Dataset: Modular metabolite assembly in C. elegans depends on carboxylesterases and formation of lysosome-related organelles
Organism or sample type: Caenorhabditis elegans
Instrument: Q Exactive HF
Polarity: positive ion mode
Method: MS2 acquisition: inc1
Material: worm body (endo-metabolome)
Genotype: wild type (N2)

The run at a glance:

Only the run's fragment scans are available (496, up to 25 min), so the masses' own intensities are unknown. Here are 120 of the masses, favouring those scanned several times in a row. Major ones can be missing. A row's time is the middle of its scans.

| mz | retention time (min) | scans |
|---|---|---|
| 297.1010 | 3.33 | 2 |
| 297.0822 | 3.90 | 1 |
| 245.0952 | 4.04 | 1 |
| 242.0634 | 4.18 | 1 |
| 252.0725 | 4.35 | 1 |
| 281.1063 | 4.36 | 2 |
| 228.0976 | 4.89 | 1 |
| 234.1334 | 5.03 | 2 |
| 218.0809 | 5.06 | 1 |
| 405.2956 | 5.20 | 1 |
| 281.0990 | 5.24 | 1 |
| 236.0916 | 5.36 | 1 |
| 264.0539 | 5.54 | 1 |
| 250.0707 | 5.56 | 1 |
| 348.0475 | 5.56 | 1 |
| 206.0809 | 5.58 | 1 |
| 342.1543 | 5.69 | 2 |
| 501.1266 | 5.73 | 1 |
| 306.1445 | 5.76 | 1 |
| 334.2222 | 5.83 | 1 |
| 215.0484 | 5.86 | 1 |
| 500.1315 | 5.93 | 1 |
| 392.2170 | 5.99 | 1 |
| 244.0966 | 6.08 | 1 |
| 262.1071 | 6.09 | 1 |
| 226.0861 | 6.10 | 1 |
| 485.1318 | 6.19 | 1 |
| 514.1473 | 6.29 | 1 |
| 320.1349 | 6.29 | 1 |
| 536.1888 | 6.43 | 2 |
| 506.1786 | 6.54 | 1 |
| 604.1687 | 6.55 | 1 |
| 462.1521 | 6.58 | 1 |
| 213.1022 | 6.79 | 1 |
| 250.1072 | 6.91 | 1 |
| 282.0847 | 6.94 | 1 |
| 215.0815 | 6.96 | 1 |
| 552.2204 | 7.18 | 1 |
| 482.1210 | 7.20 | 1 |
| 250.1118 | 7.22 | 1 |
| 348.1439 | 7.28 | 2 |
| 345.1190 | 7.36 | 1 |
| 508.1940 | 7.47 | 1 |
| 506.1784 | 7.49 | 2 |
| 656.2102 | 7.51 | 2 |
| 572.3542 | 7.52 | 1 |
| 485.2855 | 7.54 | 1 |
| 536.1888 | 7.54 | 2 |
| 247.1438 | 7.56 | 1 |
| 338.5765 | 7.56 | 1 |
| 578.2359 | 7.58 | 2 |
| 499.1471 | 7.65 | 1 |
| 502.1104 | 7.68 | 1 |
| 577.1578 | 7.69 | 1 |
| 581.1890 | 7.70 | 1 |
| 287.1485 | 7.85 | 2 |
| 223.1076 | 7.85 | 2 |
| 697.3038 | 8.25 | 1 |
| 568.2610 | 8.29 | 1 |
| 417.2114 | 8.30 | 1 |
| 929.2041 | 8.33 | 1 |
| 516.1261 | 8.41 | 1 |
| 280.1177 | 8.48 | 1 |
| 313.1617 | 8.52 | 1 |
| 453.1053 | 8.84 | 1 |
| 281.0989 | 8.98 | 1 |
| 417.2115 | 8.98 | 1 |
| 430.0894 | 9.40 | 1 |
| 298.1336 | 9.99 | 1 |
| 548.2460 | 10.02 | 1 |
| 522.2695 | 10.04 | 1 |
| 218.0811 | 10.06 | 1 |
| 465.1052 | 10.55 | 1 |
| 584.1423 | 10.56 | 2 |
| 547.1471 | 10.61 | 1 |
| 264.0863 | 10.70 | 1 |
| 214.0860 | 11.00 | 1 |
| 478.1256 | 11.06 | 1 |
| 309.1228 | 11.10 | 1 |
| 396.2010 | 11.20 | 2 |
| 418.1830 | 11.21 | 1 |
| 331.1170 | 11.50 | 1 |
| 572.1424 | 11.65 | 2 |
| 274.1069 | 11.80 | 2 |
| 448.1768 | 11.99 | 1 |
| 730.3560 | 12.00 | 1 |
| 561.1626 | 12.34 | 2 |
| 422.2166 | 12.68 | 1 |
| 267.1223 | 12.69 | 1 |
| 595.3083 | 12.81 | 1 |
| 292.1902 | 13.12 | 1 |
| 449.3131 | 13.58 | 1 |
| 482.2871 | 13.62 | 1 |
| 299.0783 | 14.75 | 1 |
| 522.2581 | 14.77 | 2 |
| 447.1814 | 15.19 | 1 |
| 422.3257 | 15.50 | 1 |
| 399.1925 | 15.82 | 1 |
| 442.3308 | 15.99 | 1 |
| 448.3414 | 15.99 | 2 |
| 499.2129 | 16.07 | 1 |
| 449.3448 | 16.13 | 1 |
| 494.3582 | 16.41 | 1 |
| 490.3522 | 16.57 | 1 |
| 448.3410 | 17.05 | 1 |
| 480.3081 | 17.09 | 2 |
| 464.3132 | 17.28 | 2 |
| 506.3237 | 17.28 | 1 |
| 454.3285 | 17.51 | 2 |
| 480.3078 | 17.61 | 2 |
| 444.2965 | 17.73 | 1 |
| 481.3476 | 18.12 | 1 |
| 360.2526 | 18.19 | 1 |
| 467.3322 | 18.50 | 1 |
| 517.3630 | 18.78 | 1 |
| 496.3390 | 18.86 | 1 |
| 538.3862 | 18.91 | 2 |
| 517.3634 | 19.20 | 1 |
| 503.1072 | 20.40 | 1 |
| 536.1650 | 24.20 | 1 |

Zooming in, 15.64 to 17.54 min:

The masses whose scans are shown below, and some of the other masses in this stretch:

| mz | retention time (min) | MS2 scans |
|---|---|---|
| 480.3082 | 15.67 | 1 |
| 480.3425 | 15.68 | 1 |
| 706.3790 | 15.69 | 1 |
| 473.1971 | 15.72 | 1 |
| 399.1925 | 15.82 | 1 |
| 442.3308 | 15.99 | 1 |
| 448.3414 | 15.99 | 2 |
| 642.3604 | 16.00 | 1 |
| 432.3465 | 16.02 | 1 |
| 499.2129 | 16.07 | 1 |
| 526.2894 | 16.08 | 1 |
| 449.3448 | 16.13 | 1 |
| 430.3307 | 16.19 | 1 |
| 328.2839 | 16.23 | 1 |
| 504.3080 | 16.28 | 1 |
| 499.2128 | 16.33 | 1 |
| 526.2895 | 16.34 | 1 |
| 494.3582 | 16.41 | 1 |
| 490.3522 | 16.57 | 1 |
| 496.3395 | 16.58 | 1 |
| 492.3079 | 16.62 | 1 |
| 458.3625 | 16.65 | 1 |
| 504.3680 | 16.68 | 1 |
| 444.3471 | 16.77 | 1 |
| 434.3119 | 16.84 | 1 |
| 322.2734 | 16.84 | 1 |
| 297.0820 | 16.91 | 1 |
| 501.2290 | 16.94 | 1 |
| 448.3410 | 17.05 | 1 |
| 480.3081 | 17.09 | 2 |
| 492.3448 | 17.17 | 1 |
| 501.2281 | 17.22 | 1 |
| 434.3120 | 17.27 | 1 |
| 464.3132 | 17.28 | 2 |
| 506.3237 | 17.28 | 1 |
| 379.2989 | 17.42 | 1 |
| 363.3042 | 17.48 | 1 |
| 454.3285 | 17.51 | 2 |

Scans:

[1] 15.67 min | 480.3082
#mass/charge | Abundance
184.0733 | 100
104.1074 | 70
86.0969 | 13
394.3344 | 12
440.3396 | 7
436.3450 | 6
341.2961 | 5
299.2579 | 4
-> Level 3: LPC 15:1 | C23H46NO7P | [M+H]+.
Annotated peaks: 184.0733: C5H15NO4P+ | 104.1074: C5H14NO+ | 86.0969: C5H12N+

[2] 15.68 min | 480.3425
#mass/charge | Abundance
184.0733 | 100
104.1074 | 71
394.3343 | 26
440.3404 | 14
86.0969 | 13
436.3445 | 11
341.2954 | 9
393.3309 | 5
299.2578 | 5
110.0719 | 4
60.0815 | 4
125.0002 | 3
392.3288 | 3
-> Low-mass fragments fit 104.1074 C5H14NO+, 86.0969 C5H12N+. Formula: undetermined. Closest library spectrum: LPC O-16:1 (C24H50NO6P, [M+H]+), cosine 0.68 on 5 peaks; too weak to name it.

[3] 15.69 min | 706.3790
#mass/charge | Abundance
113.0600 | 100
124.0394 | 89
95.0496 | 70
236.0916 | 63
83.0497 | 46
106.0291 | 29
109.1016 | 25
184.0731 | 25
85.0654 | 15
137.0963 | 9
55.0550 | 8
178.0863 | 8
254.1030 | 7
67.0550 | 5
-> Ion formula probably C37H56NO12+. Estimated probability 0.51.
Annotated peaks: 254.1030: C12H16NO5+ | 178.0863: C10H12NO2+ | 137.0963: C9H13O+ | 124.0394: C6H6NO2+ | 113.0600: C6H9O2+ | 109.1016: C8H13+ | 106.0291: C6H4NO+ | 95.0496: C6H7O+ | 85.0654: C5H9O+ | 83.0497: C5H7O+ | 67.0550: C5H7+ | 55.0550: C4H7+

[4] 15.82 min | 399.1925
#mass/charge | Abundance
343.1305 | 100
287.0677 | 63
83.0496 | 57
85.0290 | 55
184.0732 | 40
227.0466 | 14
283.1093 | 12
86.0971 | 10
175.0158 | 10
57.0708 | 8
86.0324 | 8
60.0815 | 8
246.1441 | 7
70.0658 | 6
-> Neutral losses: C4H8 to 343.1305. Low-mass fragments fit 86.0971 C5H12N+, 85.0290 C4H5O2+, 83.0496 C5H7O+, 70.0658 C4H8N+, 60.0815 C3H10N+. Candidate ion formulas, none certain: C22H27N2O5+ 0.24. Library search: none.

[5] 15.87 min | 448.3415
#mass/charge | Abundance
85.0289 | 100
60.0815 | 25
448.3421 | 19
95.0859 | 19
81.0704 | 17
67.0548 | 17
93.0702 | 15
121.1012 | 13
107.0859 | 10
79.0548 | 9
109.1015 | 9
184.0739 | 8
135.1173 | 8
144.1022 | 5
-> Lipid CAR 20:4 (C27H45NO4, [M+H]+), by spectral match. Double-bond position and branching are not determined.
Annotated peaks: 448.3421: precursor | 144.1022: C7H14NO2+ | 135.1173: C10H15+ | 121.1012: C9H13+ | 109.1015: C8H13+ | 107.0859: C8H11+ | 95.0859: C7H11+ | 93.0702: C7H9+ | 85.0289: C4H5O2+ | 81.0704: C6H9+ | 79.0548: C6H7+ | 67.0548: C5H7+ | 60.0815: C3H10N+

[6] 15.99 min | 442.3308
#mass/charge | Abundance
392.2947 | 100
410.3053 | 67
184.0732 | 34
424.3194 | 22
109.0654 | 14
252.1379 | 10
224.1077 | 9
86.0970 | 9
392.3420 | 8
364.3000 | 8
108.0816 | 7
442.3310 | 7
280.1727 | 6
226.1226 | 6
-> Neutral losses: CH4O to 410.3053. Candidate ion formulas, none certain: C21H49NO6P+ 0.68. Assuming C21H49NO6P+: assigned ions: 424.3194 C21H47NO5P+, 410.3053 C20H45NO5P+, 392.2947 C20H43NO4P+, 364.3000 C19H43NO3P+, 184.0732 C5H15NO4P+, 109.0654 C7H9O+, 108.0816 C7H10N+, 86.0970 C5H12N+. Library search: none.

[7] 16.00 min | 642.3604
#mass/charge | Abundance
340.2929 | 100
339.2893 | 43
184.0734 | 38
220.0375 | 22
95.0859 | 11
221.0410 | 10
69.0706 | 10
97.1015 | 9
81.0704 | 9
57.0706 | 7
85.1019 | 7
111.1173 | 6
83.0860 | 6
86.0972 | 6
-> Low-mass fragments fit 111.1173 C8H15+, 97.1015 C7H13+, 95.0859 C7H11+, 86.0972 C5H12N+, 85.1019 C6H13+, 83.0860 C6H11+, 81.0704 C6H9+, 69.0706 C5H9+, 57.0706 C4H9+. Formula: undetermined. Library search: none.

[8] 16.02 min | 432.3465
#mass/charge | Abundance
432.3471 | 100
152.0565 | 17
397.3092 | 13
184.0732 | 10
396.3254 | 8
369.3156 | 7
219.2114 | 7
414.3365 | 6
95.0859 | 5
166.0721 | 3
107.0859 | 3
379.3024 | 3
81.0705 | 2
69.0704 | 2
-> Low-mass fragments fit 107.0859 C8H11+, 95.0859 C7H11+, 81.0705 C6H9+, 69.0704 C5H9+. Formula: undetermined. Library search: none.

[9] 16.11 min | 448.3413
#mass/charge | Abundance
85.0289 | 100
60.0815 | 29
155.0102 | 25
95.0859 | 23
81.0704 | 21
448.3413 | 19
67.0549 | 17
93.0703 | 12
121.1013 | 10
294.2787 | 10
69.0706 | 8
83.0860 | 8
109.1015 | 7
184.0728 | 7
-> Ion formula C27H46NO4+; adduct and structure open. Estimated probability 1.00. Class: Fatty Acyls.
Annotated peaks: 448.3413: precursor | 121.1013: C9H13+ | 109.1015: C8H13+ | 95.0859: C7H11+ | 93.0703: C7H9+ | 85.0289: C4H5O2+ | 83.0860: C6H11+ | 81.0704: C6H9+ | 69.0706: C5H9+ | 67.0549: C5H7+ | 60.0815: C3H10N+

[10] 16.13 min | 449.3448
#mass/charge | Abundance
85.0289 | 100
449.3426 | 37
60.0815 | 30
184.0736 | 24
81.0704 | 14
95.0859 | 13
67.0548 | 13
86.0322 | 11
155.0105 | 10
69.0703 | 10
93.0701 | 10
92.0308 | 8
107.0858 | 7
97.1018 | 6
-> Ion formula C27H46NO4+; adduct and structure open. The selected precursor is its M+1 isotope peak. Estimated probability 0.93.

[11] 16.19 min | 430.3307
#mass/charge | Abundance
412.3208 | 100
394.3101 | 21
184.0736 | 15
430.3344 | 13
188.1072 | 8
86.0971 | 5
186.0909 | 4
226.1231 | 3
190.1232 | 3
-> Ion formula C27H44NO3+; adduct and structure open.

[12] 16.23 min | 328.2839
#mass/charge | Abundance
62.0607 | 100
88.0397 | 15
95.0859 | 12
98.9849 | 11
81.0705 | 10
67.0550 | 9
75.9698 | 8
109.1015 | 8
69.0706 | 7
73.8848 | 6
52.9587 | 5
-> A weak lead: NAE 17:1;O, C19H37NO3, [M+H]+. Estimated probability 0.90.
Annotated peaks: 109.1015: C8H13+ | 95.0859: C7H11+ | 88.0397: C3H6NO2+ | 81.0705: C6H9+ | 69.0706: C5H9+ | 67.0550: C5H7+ | 62.0607: C2H8NO+

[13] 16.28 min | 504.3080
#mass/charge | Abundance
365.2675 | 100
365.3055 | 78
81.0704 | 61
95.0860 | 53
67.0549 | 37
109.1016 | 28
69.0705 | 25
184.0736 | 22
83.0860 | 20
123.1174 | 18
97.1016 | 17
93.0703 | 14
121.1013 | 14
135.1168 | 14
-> Ion formula probably C25H47NO7P+. Estimated probability 0.74. Class: Glycerophospholipids. Another ion of the same compound would help confirm this.
Annotated peaks: 365.3055: C23H41O3+ | 184.0736: C5H15NO4P+ | 135.1168: C10H15+ | 123.1174: C9H15+ | 121.1013: C9H13+ | 109.1016: C8H13+ | 97.1016: C7H13+ | 95.0860: C7H11+ | 93.0703: C7H9+ | 83.0860: C6H11+ | 81.0704: C6H9+ | 69.0705: C5H9+ | 67.0549: C5H7+

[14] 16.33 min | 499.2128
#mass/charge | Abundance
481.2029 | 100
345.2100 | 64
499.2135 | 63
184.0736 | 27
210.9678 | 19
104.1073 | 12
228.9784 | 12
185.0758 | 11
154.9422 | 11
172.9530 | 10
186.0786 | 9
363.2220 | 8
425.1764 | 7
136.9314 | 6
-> Neutral losses: H2O to 481.2029. Low-mass fragments fit 104.1073 C5H14NO+. Formula: undetermined. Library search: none.

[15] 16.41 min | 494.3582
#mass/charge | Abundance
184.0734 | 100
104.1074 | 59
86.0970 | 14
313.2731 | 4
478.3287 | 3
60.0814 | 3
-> Probably LPC O-17:1, C25H52NO6P, as [M+H]+. Estimated probability 0.89.
Annotated peaks: 184.0734: C5H15NO4P+ | 104.1074: C5H14NO+ | 86.0970: C5H12N+

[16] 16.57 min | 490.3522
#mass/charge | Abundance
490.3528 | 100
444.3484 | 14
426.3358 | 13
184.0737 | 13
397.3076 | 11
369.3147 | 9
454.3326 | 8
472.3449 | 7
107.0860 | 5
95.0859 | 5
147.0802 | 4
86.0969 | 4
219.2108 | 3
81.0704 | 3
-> Neutral losses: H2O to 472.3449, 2 H2O to 454.3326, CH2O2 to 444.3484. Low-mass fragments fit 107.0860 C8H11+, 95.0859 C7H11+, 86.0969 C5H12N+, 81.0704 C6H9+. Formula: undetermined. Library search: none.

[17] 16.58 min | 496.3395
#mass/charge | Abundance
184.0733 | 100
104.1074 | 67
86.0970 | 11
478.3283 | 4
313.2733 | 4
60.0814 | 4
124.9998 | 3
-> Level 3: LPC 16:0 | C24H50NO7P | [M+H]+.
Annotated peaks: 184.0733: C5H15NO4P+ | 104.1074: C5H14NO+ | 86.0970: C5H12N+

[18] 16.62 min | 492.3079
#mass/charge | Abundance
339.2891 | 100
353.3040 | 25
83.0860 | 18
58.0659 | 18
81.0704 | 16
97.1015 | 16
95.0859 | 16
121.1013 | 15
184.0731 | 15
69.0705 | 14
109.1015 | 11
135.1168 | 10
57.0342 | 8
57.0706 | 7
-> Low-mass fragments fit 135.1168 C10H15+, 121.1013 C9H13+, 109.1015 C8H13+, 97.1015 C7H13+, 95.0859 C7H11+, 83.0860 C6H11+, 81.0704 C6H9+, 69.0705 C5H9+, 58.0659 C3H8N+, 57.0706 C4H9+, 57.0342 C3H5O+. Formula: undetermined. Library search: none.

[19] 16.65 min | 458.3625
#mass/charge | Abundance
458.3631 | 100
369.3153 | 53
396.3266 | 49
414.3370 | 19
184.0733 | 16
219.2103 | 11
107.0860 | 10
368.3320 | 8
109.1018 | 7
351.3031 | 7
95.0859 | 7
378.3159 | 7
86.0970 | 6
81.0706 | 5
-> Candidate ion formulas, none certain: C29H48NO3+ 0.83. If right, neutral C29H47NO3, [M+H]+. Assuming C29H48NO3+: fragment formulas: 414.3370 C27H44NO2+, 396.3266 C27H42NO+, 378.3159 C27H40N+, 369.3153 C26H41O+, 368.3320 C26H42N+, 109.1018 C8H13+, 107.0860 C8H11+, 95.0859 C7H11+, 86.0970 C5H12N+, 81.0706 C6H9+. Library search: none.

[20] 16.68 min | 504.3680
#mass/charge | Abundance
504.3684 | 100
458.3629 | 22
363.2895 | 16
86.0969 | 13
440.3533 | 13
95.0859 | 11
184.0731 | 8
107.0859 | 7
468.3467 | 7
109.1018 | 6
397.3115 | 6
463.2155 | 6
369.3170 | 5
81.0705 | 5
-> The ion is best explained as C30H50NO5+.
Annotated peaks: 504.3684: precursor | 458.3629: C29H48NO3+ (loss of CH2O2) | 440.3533: C29H46NO2+ (loss of CH2O2 + H2O) | 397.3115: C27H41O2+ | 369.3170: C26H41O+ | 363.2895: C23H39O3+ | 109.1018: C8H13+ | 107.0859: C8H11+ | 95.0859: C7H11+ | 86.0969: C5H12N+ | 81.0705: C6H9+

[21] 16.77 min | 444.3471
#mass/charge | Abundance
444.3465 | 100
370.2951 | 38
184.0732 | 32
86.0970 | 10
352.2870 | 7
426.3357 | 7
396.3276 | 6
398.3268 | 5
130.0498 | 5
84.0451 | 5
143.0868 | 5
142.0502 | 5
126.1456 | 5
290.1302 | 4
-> Low-mass fragments fit 142.0502 C6H8NO3+, 130.0498 C5H8NO3+, 86.0970 C5H12N+, 84.0451 C4H6NO+. Formula: undetermined. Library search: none.

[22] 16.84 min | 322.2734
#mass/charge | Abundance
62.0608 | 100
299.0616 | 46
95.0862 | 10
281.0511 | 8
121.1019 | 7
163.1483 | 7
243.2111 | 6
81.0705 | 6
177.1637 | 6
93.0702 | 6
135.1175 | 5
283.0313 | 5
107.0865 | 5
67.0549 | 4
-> Fragments are those of a N-acylethanolamine. Mass fits NAE 18:3, C20H35NO2, as [M+H]+.
Annotated peaks: 243.2111: C18H27+ | 177.1637: C13H21+ | 163.1483: C12H19+ | 135.1175: C10H15+ | 121.1019: C9H13+ | 107.0865: C8H11+ | 95.0862: C7H11+ | 93.0702: C7H9+ | 81.0705: C6H9+ | 67.0549: C5H7+ | 62.0608: C2H8NO+

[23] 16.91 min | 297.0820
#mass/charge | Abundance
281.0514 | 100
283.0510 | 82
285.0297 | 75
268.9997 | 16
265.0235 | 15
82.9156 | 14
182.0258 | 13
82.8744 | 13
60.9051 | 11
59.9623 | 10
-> Probably not a sample metabolite as such: iron adduct ion, FeC10H25O4S+. Estimated probability 0.84.

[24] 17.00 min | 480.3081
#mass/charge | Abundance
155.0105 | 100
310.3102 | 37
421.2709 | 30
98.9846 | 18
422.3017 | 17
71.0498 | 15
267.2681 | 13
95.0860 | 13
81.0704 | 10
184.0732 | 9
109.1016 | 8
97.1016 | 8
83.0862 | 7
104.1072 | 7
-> Ion formula C23H47NO7P+; adduct and structure open. Estimated probability 0.94.
Annotated peaks: 184.0732: C5H15NO4P+ | 155.0105: C3H8O5P+ | 109.1016: C8H13+ | 104.1072: C5H14NO+ | 98.9846: H4O4P+ | 97.1016: C7H13+ | 95.0860: C7H11+ | 83.0862: C6H11+ | 81.0704: C6H9+ | 71.0498: C4H7O+

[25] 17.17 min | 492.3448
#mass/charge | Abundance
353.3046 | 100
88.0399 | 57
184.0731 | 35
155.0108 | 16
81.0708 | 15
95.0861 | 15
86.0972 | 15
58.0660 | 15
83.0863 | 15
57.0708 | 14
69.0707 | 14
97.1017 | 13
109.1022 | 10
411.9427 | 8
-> Low-mass fragments fit 109.1022 C8H13+, 97.1017 C7H13+, 95.0861 C7H11+, 88.0399 C3H6NO2+, 86.0972 C5H12N+, 83.0863 C6H11+, 81.0708 C6H9+, 69.0707 C5H9+. Formula: undetermined. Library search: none.

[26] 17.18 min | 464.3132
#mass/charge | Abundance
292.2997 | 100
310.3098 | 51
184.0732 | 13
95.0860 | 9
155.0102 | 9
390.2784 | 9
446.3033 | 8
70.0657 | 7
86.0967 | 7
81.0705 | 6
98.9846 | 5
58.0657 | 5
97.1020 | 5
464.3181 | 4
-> Ion formula C23H47NO6P+; adduct and structure open.

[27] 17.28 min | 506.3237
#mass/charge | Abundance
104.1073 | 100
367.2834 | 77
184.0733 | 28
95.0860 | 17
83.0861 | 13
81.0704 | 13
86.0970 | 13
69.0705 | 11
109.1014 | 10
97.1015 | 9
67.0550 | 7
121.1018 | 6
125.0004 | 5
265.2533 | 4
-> Ion formula probably C25H49NO7P+. Estimated probability 0.70.
Annotated peaks: 265.2533: C18H33O+ | 184.0733: C5H15NO4P+ | 125.0004: C2H6O4P+ | 121.1018: C9H13+ | 109.1014: C8H13+ | 104.1073: C5H14NO+ | 97.1015: C7H13+ | 95.0860: C7H11+ | 86.0970: C5H12N+ | 83.0861: C6H11+ | 81.0704: C6H9+ | 69.0705: C5H9+ | 67.0550: C5H7+

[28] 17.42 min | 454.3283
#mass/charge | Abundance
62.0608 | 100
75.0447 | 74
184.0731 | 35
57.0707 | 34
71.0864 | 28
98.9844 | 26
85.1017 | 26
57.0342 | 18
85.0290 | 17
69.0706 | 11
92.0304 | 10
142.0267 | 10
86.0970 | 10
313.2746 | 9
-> Ion formula C22H49NO6P+; adduct and structure open. Estimated probability 1.00. Class: Glycerophospholipids.
Annotated peaks: 313.2746: C19H37O3+ | 184.0731: C5H15NO4P+ | 142.0267: C2H9NO4P+ | 98.9844: H4O4P+ | 86.0970: C5H12N+ | 85.1017: C6H13+ | 85.0290: C4H5O2+ | 75.0447: C3H7O2+ | 71.0864: C5H11+ | 69.0706: C5H9+ | 62.0608: C2H8NO+ | 57.0707: C4H9+ | 57.0342: C3H5O+

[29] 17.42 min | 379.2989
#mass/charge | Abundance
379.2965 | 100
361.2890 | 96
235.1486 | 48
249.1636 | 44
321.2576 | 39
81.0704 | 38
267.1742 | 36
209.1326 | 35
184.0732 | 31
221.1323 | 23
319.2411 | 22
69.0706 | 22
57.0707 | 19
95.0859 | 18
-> Neutral losses: H2O to 361.2890. Low-mass fragments fit 95.0859 C7H11+, 81.0704 C6H9+, 69.0706 C5H9+, 57.0707 C4H9+. Formula: undetermined. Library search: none.

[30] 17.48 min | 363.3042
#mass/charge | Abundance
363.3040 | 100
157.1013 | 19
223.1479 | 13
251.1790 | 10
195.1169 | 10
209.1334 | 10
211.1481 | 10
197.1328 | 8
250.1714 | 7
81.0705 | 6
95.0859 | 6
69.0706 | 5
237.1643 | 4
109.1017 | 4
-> Ion formula C27H39+; adduct and structure open. Estimated probability 0.91.
Annotated peaks: 363.3040: precursor | 237.1643: C18H21+ | 211.1481: C16H19+ | 209.1334: C16H17+ | 197.1328: C15H17+ | 195.1169: C15H15+ | 157.1013: C12H13+ | 109.1017: C8H13+ | 95.0859: C7H11+ | 81.0705: C6H9+ | 69.0706: C5H9+

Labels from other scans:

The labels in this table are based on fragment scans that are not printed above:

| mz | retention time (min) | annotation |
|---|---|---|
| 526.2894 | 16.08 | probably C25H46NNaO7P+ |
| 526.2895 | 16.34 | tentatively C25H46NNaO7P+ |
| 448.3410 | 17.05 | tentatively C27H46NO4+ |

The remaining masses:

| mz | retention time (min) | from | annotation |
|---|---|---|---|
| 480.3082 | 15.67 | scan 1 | LPC 15:1, C23H46NO7P [M+H]+ |
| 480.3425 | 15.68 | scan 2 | unassigned |
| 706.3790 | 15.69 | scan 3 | tentatively C37H56NO12+ |
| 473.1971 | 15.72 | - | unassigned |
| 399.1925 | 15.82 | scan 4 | unassigned |
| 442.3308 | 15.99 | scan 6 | unassigned |
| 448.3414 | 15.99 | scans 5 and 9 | putatively CAR 20:4, C27H45NO4 [M+H]+ |
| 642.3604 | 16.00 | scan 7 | unassigned |
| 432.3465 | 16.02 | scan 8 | unassigned |
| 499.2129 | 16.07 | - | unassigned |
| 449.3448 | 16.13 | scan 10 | perhaps an isotope peak of C27H46NO4+ |
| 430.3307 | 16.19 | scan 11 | probably C27H44NO3+ |
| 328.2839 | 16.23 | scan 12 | tentatively NAE 17:1;O, C19H37NO3 [M+H]+ |
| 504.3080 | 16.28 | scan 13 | tentatively C25H47NO7P+ |
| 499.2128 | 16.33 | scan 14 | unassigned |
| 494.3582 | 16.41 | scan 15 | likely LPC O-17:1, C25H52NO6P [M+H]+ |
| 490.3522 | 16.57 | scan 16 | unassigned |
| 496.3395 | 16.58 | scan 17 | LPC 16:0, C24H50NO7P [M+H]+ |
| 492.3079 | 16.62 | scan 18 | unassigned |
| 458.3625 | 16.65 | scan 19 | unassigned |
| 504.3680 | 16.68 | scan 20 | C30H50NO5+ |
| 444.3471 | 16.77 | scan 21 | unassigned |
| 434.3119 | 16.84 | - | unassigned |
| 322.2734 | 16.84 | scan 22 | NAE 18:3, C20H35NO2 [M+H]+ |
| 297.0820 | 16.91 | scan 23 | probably an iron adduct ion |
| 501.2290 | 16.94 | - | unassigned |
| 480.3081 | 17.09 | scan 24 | C23H47NO7P+ |
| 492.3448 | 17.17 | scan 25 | unassigned |
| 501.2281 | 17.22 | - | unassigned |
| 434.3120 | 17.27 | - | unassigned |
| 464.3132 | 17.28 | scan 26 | probably C23H47NO6P+ |
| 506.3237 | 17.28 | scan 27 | tentatively C25H49NO7P+ |
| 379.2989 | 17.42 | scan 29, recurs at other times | unassigned (perhaps background, or a peak's tail) |
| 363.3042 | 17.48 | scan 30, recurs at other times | C27H39+ (perhaps background, or a peak's tail) |
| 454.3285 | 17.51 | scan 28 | C22H49NO6P+ |